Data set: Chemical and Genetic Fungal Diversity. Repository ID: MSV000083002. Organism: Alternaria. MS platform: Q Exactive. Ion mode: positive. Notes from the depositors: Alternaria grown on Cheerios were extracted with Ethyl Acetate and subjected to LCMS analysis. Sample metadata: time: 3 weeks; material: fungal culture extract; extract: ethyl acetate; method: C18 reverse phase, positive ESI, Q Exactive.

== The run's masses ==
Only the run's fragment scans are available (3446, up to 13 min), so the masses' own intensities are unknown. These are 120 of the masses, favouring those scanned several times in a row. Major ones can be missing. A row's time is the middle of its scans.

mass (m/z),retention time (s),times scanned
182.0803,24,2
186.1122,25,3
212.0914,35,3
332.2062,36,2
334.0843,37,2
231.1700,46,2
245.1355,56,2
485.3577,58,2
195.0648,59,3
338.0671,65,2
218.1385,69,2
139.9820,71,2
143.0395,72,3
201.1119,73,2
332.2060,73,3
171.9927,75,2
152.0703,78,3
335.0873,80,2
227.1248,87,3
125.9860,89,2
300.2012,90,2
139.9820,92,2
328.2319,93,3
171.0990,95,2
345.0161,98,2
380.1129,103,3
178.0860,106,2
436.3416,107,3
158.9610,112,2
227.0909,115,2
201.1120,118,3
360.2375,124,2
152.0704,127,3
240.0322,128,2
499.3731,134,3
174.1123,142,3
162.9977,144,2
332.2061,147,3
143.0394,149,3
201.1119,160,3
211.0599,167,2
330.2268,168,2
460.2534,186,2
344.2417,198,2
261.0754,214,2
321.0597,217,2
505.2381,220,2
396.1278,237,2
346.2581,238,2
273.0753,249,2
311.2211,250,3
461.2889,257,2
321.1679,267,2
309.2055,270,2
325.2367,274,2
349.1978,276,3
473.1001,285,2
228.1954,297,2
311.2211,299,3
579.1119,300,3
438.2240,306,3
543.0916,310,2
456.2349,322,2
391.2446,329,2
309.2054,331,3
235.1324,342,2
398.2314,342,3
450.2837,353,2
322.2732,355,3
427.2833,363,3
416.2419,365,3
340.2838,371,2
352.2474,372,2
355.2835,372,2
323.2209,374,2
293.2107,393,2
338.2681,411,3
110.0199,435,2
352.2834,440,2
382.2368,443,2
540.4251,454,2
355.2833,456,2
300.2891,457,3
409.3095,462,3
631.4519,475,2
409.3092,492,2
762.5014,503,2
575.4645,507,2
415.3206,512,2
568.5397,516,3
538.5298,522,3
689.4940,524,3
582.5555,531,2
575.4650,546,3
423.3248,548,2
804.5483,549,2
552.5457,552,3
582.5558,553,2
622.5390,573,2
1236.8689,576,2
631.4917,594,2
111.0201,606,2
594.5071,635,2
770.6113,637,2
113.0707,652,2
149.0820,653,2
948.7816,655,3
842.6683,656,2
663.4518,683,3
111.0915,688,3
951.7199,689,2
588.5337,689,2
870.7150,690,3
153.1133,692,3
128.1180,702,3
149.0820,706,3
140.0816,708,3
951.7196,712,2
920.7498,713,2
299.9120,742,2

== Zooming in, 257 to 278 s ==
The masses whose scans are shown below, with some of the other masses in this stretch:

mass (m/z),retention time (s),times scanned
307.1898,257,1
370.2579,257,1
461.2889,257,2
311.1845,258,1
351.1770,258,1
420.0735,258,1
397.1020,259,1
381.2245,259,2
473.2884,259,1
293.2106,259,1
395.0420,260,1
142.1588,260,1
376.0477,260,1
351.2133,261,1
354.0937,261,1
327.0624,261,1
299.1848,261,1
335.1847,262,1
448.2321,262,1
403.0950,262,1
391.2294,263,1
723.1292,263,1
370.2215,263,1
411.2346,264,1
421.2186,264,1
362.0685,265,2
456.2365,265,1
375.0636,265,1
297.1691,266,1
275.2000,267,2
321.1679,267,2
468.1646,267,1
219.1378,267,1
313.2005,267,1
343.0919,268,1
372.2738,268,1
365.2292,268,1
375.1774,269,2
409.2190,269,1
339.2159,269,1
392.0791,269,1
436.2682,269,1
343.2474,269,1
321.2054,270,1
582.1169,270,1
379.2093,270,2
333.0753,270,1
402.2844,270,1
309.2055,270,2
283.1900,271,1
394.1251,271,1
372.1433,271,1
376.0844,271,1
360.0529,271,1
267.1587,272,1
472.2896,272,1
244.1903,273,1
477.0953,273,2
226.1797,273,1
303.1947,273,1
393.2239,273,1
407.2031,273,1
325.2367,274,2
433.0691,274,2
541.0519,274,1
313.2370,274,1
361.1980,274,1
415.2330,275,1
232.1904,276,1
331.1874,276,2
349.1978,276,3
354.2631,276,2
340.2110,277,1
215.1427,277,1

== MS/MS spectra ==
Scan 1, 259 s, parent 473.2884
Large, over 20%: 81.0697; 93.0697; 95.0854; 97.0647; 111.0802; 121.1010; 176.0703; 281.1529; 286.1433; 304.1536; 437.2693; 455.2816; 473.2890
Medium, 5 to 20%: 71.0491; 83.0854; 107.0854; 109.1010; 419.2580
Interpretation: The ion is C28H41O6+. A better scan would help confirm this. (p = 0.93).
Peak formulas, by exact mass:
- m/z 71.0491 C4H7O+
- m/z 81.0697 C6H9+
- m/z 83.0854 C6H11+
- m/z 93.0697 C7H9+
- m/z 95.0854 C7H11+
- m/z 97.0647 C6H9O+
- m/z 107.0854 C8H11+
- m/z 109.1010 C8H13+
- m/z 111.0802 C7H11O+
- m/z 281.1529 C19H21O2+
- m/z 419.2580 C28H35O3+ (3 H2O lost)
- m/z 437.2693 C28H37O4+ (2 H2O lost)
- m/z 473.2890 C28H41O6+ (precursor)

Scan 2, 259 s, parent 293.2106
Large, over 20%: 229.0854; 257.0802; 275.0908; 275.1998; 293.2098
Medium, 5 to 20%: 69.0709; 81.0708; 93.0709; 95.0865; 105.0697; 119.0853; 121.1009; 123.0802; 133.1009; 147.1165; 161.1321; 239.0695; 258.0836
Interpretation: The ion is C18H29O3+. Some main peaks are unassigned, so the spectrum may be mixed.

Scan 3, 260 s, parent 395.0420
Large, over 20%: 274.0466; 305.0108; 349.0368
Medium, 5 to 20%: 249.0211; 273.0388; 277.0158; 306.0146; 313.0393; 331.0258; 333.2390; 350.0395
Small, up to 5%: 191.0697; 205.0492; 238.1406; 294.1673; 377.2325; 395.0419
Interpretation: Precursor loses CH2O2 to 349.0368. Tentative formulas, best first: C17H15O9S+, score 0.53. If right, neutral C17H14O9S, [M+H]+. Under C17H15O9S+: assigned product ions: 349.0368 C16H13O7S+, 331.0258 C16H11O6S+, 305.0108 C14H9O6S+, 277.0158 C13H9O5S+, 273.0388 C14H9O6+, 249.0211 C12H9O4S+. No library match.

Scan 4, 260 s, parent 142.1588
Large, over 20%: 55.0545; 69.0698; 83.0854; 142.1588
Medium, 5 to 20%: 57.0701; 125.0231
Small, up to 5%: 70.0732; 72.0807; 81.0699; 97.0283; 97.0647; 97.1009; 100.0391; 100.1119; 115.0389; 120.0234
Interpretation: The ion is C9H20N+. (p = 1.00).
Peak formulas, by exact mass:
- m/z 55.0545 C4H7+ (C5H13N lost)
- m/z 57.0701 C4H9+ (C5H11N lost)
- m/z 69.0698 C5H9+ (C4H11N lost)
- m/z 83.0854 C6H11+ (C3H9N lost)
- m/z 97.1009 C7H13+ (C2H7N lost)
- m/z 142.1588 C9H20N+ (precursor)

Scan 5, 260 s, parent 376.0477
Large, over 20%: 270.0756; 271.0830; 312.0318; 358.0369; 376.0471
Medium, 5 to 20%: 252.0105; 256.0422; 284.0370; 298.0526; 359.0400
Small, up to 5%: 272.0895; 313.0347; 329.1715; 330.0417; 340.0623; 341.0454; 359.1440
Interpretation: Ion C17H14NO7S+, likely [M+H]+ of C17H13NO7S; structure open. (p = 0.79).
Peak formulas, by exact mass:
- m/z 256.0422 C14H10NO2S+
- m/z 270.0756 C15H12NO4+
- m/z 271.0830 C15H13NO4+•
- m/z 284.0370 C15H10NO3S+ (C2H4O4 lost)
- m/z 298.0526 C16H12NO3S+ (CH2O4 lost)
- m/z 312.0318 C16H10NO4S+ (CH2O2 + H2O lost)
- m/z 358.0369 C17H12NO6S+ (H2O lost)
- m/z 376.0471 C17H14NO7S+ (precursor)

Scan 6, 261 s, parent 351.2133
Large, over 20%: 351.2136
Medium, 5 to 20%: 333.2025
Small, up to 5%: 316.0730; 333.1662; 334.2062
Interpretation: The ion is C18H32NaO5+. (p = 0.91).
Structure candidates for C18H32O5 [M+Na]+, most likely first:
- 16-epi-16-F1t-PhytoP, CCC(O)C=CC1C(O)CC(O)C1CCCCCCCC(=O)O: 0.09
- Gliomasolide E, CCCCCC1CCCC(O)CC(O)CC(O)CC=CC(=O)O1: 0.04
- none of these: 0.87
Peak formulas, by exact mass:
- m/z 333.2025 C18H30NaO4+ (H2O lost)
- m/z 351.2136 C18H32NaO5+ (precursor)

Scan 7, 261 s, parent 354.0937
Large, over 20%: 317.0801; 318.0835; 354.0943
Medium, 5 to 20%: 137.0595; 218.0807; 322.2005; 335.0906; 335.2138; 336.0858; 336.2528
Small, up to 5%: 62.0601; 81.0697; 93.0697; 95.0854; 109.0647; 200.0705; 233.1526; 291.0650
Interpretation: Tentative composition C17H17NNaO6+. A better scan would help confirm this.

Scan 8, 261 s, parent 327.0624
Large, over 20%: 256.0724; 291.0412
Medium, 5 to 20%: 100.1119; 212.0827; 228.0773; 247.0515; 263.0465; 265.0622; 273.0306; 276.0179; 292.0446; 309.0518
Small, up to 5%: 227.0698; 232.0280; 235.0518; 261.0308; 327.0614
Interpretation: Ion C15H16ClO6+, likely [M+H]+ of C15H15ClO6; structure open. (p = 0.97).
Peak formulas, by exact mass:
- m/z 227.0698 C14H11O3+
- m/z 247.0515 C14H12ClO2+ (CH4O4 lost)
- m/z 256.0724 C15H12O4+•
- m/z 263.0465 C14H12ClO3+ (CH2O2 + H2O lost)
- m/z 265.0622 C14H14ClO3+ (CH2O3 lost)
- m/z 273.0306 C15H10ClO3+ (3 H2O lost)
- m/z 291.0412 C15H12ClO4+ (2 H2O lost)
- m/z 309.0518 C15H14ClO5+ (H2O lost)
- m/z 327.0614 C15H16ClO6+ (precursor)

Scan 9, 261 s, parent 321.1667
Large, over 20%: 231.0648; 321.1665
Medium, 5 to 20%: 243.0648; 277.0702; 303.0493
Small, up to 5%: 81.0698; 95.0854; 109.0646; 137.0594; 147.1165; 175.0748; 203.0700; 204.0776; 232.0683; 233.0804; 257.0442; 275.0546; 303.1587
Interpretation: The ion is C16H26NaO5+. Another ion of the same compound would help confirm this.

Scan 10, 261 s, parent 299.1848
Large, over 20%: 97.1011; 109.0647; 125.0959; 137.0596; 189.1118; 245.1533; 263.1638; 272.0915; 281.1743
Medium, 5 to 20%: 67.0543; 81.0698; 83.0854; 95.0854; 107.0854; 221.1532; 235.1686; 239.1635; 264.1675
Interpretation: The ion is C16H27O5+. (p = 0.99).
Peak formulas, by exact mass:
- m/z 67.0543 C5H7+
- m/z 81.0698 C6H9+
- m/z 83.0854 C6H11+
- m/z 95.0854 C7H11+
- m/z 97.1011 C7H13+
- m/z 107.0854 C8H11+
- m/z 109.0647 C7H9O+
- m/z 125.0959 C8H13O+
- m/z 137.0596 C8H9O2+
- m/z 189.1118 C9H17O4+
- m/z 221.1532 C14H21O2+ (C2H6O3 lost)
- m/z 235.1686 C15H23O2+ (CH2O2 + H2O lost)
- m/z 239.1635 C14H23O3+ (C2H4O2 lost)
- m/z 245.1533 C16H21O2+ (3 H2O lost)
- m/z 263.1638 C16H23O3+ (2 H2O lost)
- m/z 281.1743 C16H25O4+ (H2O lost)

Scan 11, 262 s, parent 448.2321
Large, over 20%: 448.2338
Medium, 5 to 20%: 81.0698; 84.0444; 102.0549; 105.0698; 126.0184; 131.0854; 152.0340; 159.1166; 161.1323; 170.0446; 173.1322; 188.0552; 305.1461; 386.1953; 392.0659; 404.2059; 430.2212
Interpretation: Tentative composition C24H34NO7+. (p = 0.58).
Peak formulas, by exact mass:
- m/z 81.0698 C6H9+
- m/z 84.0444 C4H6NO+
- m/z 102.0549 C4H8NO2+
- m/z 105.0698 C8H9+
- m/z 126.0184 C5H4NO3+
- m/z 131.0854 C10H11+
- m/z 152.0340 C7H6NO3+
- m/z 159.1166 C12H15+
- m/z 161.1323 C12H17+
- m/z 170.0446 C7H8NO4+
- m/z 173.1322 C13H17+
- m/z 188.0552 C7H10NO5+
- m/z 386.1953 C22H28NO5+ (C2H6O2 lost)
- m/z 404.2059 C22H30NO6+ (C2H4O lost)
- m/z 430.2212 C24H32NO6+ (H2O lost)
- m/z 448.2338 C24H34NO7+ (precursor)

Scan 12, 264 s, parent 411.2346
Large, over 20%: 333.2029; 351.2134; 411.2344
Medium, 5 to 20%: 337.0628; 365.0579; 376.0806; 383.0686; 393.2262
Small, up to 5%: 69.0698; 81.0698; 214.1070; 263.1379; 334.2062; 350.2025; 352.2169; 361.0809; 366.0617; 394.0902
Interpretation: The ion is C20H36NaO7+. (p = 0.94).
Peak formulas, by exact mass:
- m/z 69.0698 C5H9+
- m/z 81.0698 C6H9+
- m/z 333.2029 C18H30NaO4+ (C2H6O3 lost)
- m/z 351.2134 C18H32NaO5+ (C2H4O2 lost)
- m/z 411.2344 C20H36NaO7+ (precursor)

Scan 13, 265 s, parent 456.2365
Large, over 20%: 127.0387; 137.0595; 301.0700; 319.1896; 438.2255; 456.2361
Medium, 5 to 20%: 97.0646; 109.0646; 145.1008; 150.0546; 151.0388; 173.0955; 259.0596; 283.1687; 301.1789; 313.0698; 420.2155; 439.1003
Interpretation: Tentative composition C26H34NO6+. (p = 0.59).
Peak formulas, by exact mass:
- m/z 97.0646 C6H9O+
- m/z 109.0646 C7H9O+
- m/z 127.0387 C6H7O3+
- m/z 137.0595 C8H9O2+
- m/z 145.1008 C11H13+
- m/z 150.0546 C8H8NO2+
- m/z 151.0388 C8H7O3+
- m/z 173.0955 C12H13O+
- m/z 259.0596 C14H11O5+
- m/z 283.1687 C19H23O2+
- m/z 301.0700 C16H13O6+
- m/z 301.1789 C19H25O3+
- m/z 313.0698 C17H13O6+
- m/z 319.1896 C19H27O4+
- m/z 420.2155 C26H30NO4+ (2 H2O lost)
- m/z 438.2255 C26H32NO5+ (H2O lost)
- m/z 456.2361 C26H34NO6+ (precursor)

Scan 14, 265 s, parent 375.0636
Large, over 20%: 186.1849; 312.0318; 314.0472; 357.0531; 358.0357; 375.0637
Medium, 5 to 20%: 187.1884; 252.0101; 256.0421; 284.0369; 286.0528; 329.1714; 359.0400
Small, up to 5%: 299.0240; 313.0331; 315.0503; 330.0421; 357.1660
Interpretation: Ion C17H15N2O6S+, likely [M+H]+ of C17H14N2O6S; structure open. (p = 0.98).
Peak formulas, by exact mass:
- m/z 256.0421 C14H10NO2S+
- m/z 284.0369 C15H10NO3S+ (C2H5NO3 lost)
- m/z 286.0528 C15H12NO3S+ (C2H3NO3 lost)
- m/z 312.0318 C16H10NO4S+ (CH5NO2 lost)
- m/z 314.0472 C16H12NO4S+ (CH3NO2 lost)
- m/z 330.0421 C16H12NO5S+ (CH3NO lost)
- m/z 357.0531 C17H13N2O5S+ (H2O lost)
- m/z 375.0637 C17H15N2O6S+ (precursor)

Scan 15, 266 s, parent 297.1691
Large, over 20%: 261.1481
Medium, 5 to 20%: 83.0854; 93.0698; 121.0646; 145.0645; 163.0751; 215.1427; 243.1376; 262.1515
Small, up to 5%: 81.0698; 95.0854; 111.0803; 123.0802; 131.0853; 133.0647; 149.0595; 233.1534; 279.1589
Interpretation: The ion is C16H25O5+. (p = 1.00).
Peak formulas, by exact mass:
- m/z 83.0854 C6H11+
- m/z 93.0698 C7H9+
- m/z 95.0854 C7H11+
- m/z 121.0646 C8H9O+
- m/z 131.0853 C10H11+
- m/z 145.0645 C10H9O+
- m/z 163.0751 C10H11O2+
- m/z 215.1427 C15H19O+
- m/z 243.1376 C16H19O2+ (3 H2O lost)
- m/z 261.1481 C16H21O3+ (2 H2O lost)
- m/z 279.1589 C16H23O4+ (H2O lost)

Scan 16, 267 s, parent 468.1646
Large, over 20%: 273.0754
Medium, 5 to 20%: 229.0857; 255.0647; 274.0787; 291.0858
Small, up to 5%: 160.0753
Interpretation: The ion is C25H26NO8+. (p = 0.96).
Peak formulas, by exact mass:
- m/z 160.0753 C10H10NO+
- m/z 229.0857 C14H13O3+
- m/z 255.0647 C15H11O4+
- m/z 273.0754 C15H13O5+
- m/z 291.0858 C15H15O6+

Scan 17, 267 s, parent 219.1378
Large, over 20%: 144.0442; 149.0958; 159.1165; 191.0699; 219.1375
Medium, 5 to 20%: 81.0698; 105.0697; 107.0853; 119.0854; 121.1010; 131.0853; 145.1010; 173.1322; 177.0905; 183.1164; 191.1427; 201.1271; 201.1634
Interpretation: The ion is C14H19O2+. (p = 1.00).
Peak formulas, by exact mass:
- m/z 81.0698 C6H9+
- m/z 105.0697 C8H9+
- m/z 107.0853 C8H11+
- m/z 119.0854 C9H11+
- m/z 131.0853 C10H11+ (C4H8O2 lost)
- m/z 145.1010 C11H13+ (C3H6O2 lost)
- m/z 149.0958 C10H13O+ (C4H6O lost)
- m/z 159.1165 C12H15+ (C2H4O2 lost)
- m/z 173.1322 C13H17+ (CH2O2 lost)
- m/z 177.0905 C11H13O2+ (C3H6 lost)
- m/z 183.1164 C14H15+ (2 H2O lost)
- m/z 191.1427 C13H19O+ (CO lost)
- m/z 201.1271 C14H17O+ (H2O lost)
- m/z 219.1375 C14H19O2+ (precursor)

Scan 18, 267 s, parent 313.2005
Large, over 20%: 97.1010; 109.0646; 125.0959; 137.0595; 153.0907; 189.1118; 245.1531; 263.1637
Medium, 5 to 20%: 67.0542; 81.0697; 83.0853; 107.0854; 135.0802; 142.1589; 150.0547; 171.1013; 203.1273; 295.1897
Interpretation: The ion is C17H29O5+. (p = 0.99).
Peak formulas, by exact mass:
- m/z 67.0542 C5H7+
- m/z 81.0697 C6H9+
- m/z 83.0853 C6H11+
- m/z 97.1010 C7H13+
- m/z 107.0854 C8H11+
- m/z 109.0646 C7H9O+
- m/z 125.0959 C8H13O+
- m/z 135.0802 C9H11O+
- m/z 137.0595 C8H9O2+
- m/z 153.0907 C9H13O2+
- m/z 171.1013 C9H15O3+
- m/z 189.1118 C9H17O4+
- m/z 203.1273 C10H19O4+
- m/z 245.1531 C16H21O2+
- m/z 263.1637 C16H23O3+
- m/z 295.1897 C17H27O4+ (H2O lost)

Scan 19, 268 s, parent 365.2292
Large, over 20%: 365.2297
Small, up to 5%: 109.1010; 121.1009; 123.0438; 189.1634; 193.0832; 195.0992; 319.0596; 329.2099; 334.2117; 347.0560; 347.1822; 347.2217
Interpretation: The ion is C19H34NaO5+. Another ion of the same compound would help confirm this. (p = 0.91).
Peak formulas, by exact mass:
- m/z 109.1010 C8H13+
- m/z 123.0438 C7H7O2+
- m/z 189.1634 C14H21+
- m/z 193.0832 C9H14NaO3+
- m/z 195.0992 C9H16NaO3+
- m/z 365.2297 C19H34NaO5+ (precursor)

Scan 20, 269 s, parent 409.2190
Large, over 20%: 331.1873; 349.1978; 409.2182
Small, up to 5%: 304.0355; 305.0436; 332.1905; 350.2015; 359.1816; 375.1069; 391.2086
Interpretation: Ion C20H34NaO7+, likely [M+Na]+ of C20H34O7; structure open. (p = 0.98).
Peak formulas, by exact mass:
- m/z 331.1873 C18H28NaO4+ (C2H6O3 lost)
- m/z 349.1978 C18H30NaO5+ (C2H4O2 lost)
- m/z 391.2086 C20H32NaO6+ (H2O lost)
- m/z 409.2182 C20H34NaO7+ (precursor)

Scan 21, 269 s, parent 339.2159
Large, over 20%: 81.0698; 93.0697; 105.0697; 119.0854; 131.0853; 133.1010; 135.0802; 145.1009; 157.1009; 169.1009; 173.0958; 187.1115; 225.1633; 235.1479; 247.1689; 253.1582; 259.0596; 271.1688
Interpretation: Ion C19H31O5+, likely [M+H]+ of C19H30O5; structure open. (p = 0.92).
Peak formulas, by exact mass:
- m/z 81.0698 C6H9+
- m/z 93.0697 C7H9+
- m/z 105.0697 C8H9+
- m/z 119.0854 C9H11+
- m/z 131.0853 C10H11+
- m/z 133.1010 C10H13+
- m/z 135.0802 C9H11O+
- m/z 145.1009 C11H13+
- m/z 157.1009 C12H13+
- m/z 169.1009 C13H13+
- m/z 173.0958 C12H13O+
- m/z 225.1633 C17H21+
- m/z 235.1479 C18H19+
- m/z 247.1689 C16H23O2+ (C3H8O3 lost)
- m/z 253.1582 C18H21O+
- m/z 271.1688 C18H23O2+

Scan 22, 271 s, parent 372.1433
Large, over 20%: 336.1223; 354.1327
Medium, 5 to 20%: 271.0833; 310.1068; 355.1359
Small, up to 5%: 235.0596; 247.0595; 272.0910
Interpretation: Ion C20H22NO6+, likely [M+H]+ of C20H21NO6; structure open. (p = 0.96).
Peak formulas, by exact mass:
- m/z 247.0595 C13H11O5+
- m/z 310.1068 C18H16NO4+ (C2H6O2 lost)
- m/z 336.1223 C20H18NO4+ (2 H2O lost)
- m/z 354.1327 C20H20NO5+ (H2O lost)

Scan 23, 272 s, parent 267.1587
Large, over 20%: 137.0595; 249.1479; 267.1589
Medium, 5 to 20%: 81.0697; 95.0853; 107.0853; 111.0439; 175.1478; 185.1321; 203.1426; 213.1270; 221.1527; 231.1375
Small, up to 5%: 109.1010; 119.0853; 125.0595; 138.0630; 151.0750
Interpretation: The ion is C15H23O4+. (p = 1.00).
Peak formulas, by exact mass:
- m/z 81.0697 C6H9+
- m/z 95.0853 C7H11+
- m/z 107.0853 C8H11+
- m/z 111.0439 C6H7O2+
- m/z 119.0853 C9H11+
- m/z 125.0595 C7H9O2+
- m/z 137.0595 C8H9O2+
- m/z 151.0750 C9H11O2+
- m/z 175.1478 C13H19+ (C2H4O4 lost)
- m/z 185.1321 C14H17+
- m/z 203.1426 C14H19O+ (CH2O2 + H2O lost)
- m/z 213.1270 C15H17O+ (3 H2O lost)
- m/z 221.1527 C14H21O2+ (CH2O2 lost)
- m/z 231.1375 C15H19O2+ (2 H2O lost)
- m/z 249.1479 C15H21O3+ (H2O lost)
- m/z 267.1589 C15H23O4+ (precursor)

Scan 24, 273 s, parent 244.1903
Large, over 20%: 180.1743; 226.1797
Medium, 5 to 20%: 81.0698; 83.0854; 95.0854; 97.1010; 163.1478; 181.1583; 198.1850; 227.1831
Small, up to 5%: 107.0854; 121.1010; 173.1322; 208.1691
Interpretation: Ion C13H26NO3+, likely [M+H]+ of C13H25NO3; structure open. (p = 0.99). Likely class: Fatty Acyls.
Structure candidates for C13H25NO3 [M+H]+, most likely first:
- 13-amino-13-oxotridecanoic acid, NC(=O)CCCCCCCCCCCC(=O)O (in silico): 0.21
- none of these: 0.79
Peak formulas, by exact mass:
- m/z 81.0698 C6H9+
- m/z 83.0854 C6H11+
- m/z 95.0854 C7H11+
- m/z 97.1010 C7H13+
- m/z 107.0854 C8H11+
- m/z 163.1478 C12H19+
- m/z 180.1743 C12H22N+ (CH2O2 + H2O lost)
- m/z 181.1583 C12H21O+ (CH5NO2 lost)
- m/z 198.1850 C12H24NO+ (CH2O2 lost)
- m/z 226.1797 C13H24NO2+ (H2O lost)

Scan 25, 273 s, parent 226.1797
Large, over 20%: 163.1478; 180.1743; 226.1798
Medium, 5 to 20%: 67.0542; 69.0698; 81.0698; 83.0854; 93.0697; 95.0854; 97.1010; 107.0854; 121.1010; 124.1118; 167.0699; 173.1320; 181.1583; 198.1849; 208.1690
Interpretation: Elutes with scan 24, and the two masses fit one molecule, C13H25NO3, as [M+H]+ there and [M+H-H2O]+ here. So this ion is probably C13H24NO2+.
Peak formulas, by exact mass:
- m/z 67.0542 C5H7+
- m/z 69.0698 C5H9+
- m/z 81.0698 C6H9+
- m/z 83.0854 C6H11+
- m/z 93.0697 C7H9+
- m/z 95.0854 C7H11+
- m/z 97.1010 C7H13+
- m/z 107.0854 C8H11+
- m/z 124.1118 C8H14N+
- m/z 163.1478 C12H19+ (CH5NO2 lost)
- m/z 180.1743 C12H22N+ (CH2O2 lost)
- m/z 181.1583 C12H21O+ (CH3NO lost)
- m/z 226.1798 C13H24NO2+ (precursor)

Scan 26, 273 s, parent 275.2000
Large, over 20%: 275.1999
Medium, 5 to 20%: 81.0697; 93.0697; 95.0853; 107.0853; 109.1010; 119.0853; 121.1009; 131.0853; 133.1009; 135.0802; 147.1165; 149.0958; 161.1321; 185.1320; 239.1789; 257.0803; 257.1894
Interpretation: The ion is C18H27O2+. (p = 1.00).
Peak formulas, by exact mass:
- m/z 81.0697 C6H9+
- m/z 93.0697 C7H9+
- m/z 95.0853 C7H11+
- m/z 107.0853 C8H11+
- m/z 109.1010 C8H13+
- m/z 119.0853 C9H11+
- m/z 131.0853 C10H11+
- m/z 133.1009 C10H13+
- m/z 135.0802 C9H11O+
- m/z 147.1165 C11H15+
- m/z 149.0958 C10H13O+
- m/z 161.1321 C12H17+
- m/z 185.1320 C14H17+ (C4H10O2 lost)
- m/z 239.1789 C18H23+ (2 H2O lost)
- m/z 257.1894 C18H25O+ (H2O lost)
- m/z 275.1999 C18H27O2+ (precursor)

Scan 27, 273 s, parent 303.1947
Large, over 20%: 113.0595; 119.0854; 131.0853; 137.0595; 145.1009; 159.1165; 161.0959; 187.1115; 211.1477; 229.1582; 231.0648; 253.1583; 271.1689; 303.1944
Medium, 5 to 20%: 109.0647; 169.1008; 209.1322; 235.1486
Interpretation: Elutes with scan 21, and the two masses fit one molecule, C19H30O5, as [M+H]+ there and [M+H-2H2O]+ here. That would make the ion C19H27O3+.
Peak formulas, by exact mass:
- m/z 109.0647 C7H9O+
- m/z 113.0595 C6H9O2+
- m/z 119.0854 C9H11+
- m/z 131.0853 C10H11+
- m/z 137.0595 C8H9O2+
- m/z 145.1009 C11H13+
- m/z 159.1165 C12H15+
- m/z 161.0959 C11H13O+
- m/z 169.1008 C13H13+
- m/z 187.1115 C13H15O+
- m/z 209.1322 C16H17+
- m/z 211.1477 C16H19+ (C3H8O3 lost)
- m/z 229.1582 C16H21O+ (C3H6O2 lost)
- m/z 235.1486 C18H19+
- m/z 253.1583 C18H21O+
- m/z 271.1689 C18H23O2+ (CH4O lost)
- m/z 303.1944 C19H27O3+ (precursor)

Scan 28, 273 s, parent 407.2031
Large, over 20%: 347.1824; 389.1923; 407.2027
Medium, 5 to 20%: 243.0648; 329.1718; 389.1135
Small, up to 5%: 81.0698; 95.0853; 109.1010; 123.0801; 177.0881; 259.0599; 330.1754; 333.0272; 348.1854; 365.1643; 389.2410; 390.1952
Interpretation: Ion C20H32NaO7+, likely [M+Na]+ of C20H32O7; structure open. (p = 0.98).
Peak formulas, by exact mass:
- m/z 81.0698 C6H9+
- m/z 95.0853 C7H11+
- m/z 109.1010 C8H13+
- m/z 123.0801 C8H11O+
- m/z 177.0881 C9H14NaO2+
- m/z 329.1718 C18H26NaO4+ (C2H6O3 lost)
- m/z 347.1824 C18H28NaO5+ (C2H4O2 lost)
- m/z 389.1923 C20H30NaO6+ (H2O lost)
- m/z 407.2027 C20H32NaO7+ (precursor)

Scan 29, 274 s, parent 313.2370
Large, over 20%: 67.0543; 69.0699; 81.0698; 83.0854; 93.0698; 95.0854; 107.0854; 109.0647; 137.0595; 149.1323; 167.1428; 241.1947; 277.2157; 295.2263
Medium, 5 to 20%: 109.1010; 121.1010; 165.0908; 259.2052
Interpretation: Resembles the [M+H-H2O]+ spectrum of FA 18:2;O3 (m/z 311.2217); the precursor differs by +H2. That gives C18H33O4+. The formula is firmer than the structure.
Peak formulas, by exact mass:
- m/z 67.0543 C5H7+
- m/z 69.0699 C5H9+
- m/z 81.0698 C6H9+
- m/z 83.0854 C6H11+
- m/z 93.0698 C7H9+
- m/z 95.0854 C7H11+
- m/z 107.0854 C8H11+
- m/z 109.0647 C7H9O+
- m/z 109.1010 C8H13+
- m/z 149.1323 C11H17+
- m/z 167.1428 C11H19O+
- m/z 241.1947 C18H25+
- m/z 259.2052 C18H27O+ (3 H2O lost)
- m/z 277.2157 C18H29O2+ (2 H2O lost)
- m/z 295.2263 C18H31O3+ (H2O lost)

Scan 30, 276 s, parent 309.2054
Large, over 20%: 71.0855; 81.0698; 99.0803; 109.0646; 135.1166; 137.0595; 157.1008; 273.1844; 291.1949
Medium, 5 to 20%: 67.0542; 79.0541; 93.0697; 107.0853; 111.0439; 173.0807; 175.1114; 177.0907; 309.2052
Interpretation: The ion is C18H29O4+. (p = 1.00).
Peak formulas, by exact mass:
- m/z 67.0542 C5H7+
- m/z 71.0855 C5H11+
- m/z 79.0541 C6H7+
- m/z 81.0698 C6H9+
- m/z 93.0697 C7H9+
- m/z 99.0803 C6H11O+
- m/z 107.0853 C8H11+
- m/z 109.0646 C7H9O+
- m/z 111.0439 C6H7O2+
- m/z 135.1166 C10H15+
- m/z 137.0595 C8H9O2+
- m/z 157.1008 C12H13+
- m/z 173.0807 C8H13O4+
- m/z 175.1114 C12H15O+
- m/z 177.0907 C11H13O2+
- m/z 273.1844 C18H25O2+ (2 H2O lost)
- m/z 291.1949 C18H27O3+ (H2O lost)
- m/z 309.2052 C18H29O4+ (precursor)

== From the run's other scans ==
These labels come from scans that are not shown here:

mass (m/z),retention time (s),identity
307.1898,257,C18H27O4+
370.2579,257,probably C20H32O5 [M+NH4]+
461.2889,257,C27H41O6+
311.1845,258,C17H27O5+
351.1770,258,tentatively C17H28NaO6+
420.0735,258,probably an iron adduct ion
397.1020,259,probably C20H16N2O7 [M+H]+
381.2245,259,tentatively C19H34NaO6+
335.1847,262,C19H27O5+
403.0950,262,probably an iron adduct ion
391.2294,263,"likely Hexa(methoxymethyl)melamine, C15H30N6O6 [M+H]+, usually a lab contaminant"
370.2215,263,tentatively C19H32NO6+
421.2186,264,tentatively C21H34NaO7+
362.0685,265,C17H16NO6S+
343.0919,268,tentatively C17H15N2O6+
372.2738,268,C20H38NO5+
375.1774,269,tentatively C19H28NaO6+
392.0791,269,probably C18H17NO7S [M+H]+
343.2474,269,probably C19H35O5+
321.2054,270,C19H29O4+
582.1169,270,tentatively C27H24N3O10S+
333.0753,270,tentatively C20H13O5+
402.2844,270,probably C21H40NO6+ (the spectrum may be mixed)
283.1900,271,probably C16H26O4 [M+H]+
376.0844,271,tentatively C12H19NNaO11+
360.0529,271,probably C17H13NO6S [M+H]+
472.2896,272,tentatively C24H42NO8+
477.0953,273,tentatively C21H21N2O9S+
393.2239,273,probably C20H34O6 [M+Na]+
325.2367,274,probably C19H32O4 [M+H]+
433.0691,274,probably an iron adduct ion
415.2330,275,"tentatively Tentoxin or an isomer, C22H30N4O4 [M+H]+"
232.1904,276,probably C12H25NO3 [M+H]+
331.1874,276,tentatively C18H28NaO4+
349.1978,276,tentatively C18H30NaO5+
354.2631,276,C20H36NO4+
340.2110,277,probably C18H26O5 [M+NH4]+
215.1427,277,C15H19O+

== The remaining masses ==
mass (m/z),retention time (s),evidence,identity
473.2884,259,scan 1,probably C28H41O6+
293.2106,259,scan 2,probably C18H29O3+ (the spectrum may be mixed)
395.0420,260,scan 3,unassigned
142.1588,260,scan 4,C9H20N+
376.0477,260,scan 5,probably C17H13NO7S [M+H]+
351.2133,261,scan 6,C18H32NaO5+
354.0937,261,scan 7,tentatively C17H17NNaO6+
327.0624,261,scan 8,probably C15H15ClO6 [M+H]+
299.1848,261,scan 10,C16H27O5+
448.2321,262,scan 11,tentatively C24H34NO7+
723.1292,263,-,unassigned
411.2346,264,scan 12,C20H36NaO7+
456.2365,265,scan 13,tentatively C26H34NO6+
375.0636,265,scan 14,probably C17H14N2O6S [M+H]+
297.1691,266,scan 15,C16H25O5+
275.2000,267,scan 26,C18H27O2+
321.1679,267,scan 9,probably C16H26NaO5+
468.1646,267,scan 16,C25H26NO8+
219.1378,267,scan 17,C14H19O2+
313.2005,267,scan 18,C17H29O5+
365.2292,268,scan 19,probably C19H34NaO5+
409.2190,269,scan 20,probably C20H34O7 [M+Na]+
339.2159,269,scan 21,probably C19H30O5 [M+H]+
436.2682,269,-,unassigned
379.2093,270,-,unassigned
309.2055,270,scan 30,C18H29O4+
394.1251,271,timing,probably [M+Na]+ of the molecule that gives 372.1433 (C20H21NO6)
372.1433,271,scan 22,probably C20H21NO6 [M+H]+
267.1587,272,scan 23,C15H23O4+
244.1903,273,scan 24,probably C13H25NO3 [M+H]+
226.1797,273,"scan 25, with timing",probably [M+H-H2O]+ of the molecule that gives 244.1903 (C13H25NO3)
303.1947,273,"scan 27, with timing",probably [M+H-2H2O]+ of the molecule that gives 339.2159 (C19H30O5)
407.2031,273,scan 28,probably C20H32O7 [M+Na]+
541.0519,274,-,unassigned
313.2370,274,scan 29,C18H33O4+
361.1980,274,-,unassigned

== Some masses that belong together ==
- At 269 s, 2 masses probably come from one molecule, C19H30O5: 339.2159 [M+H]+ and 303.1947 [M+H-2H2O]+.
- At 271 s, 2 masses probably come from one molecule, C20H21NO6: 372.1433 [M+H]+ and 394.1251 [M+Na]+.
- At 273 s, 2 masses probably come from one molecule, C13H25NO3: 244.1903 [M+H]+ and 226.1797 [M+H-H2O]+.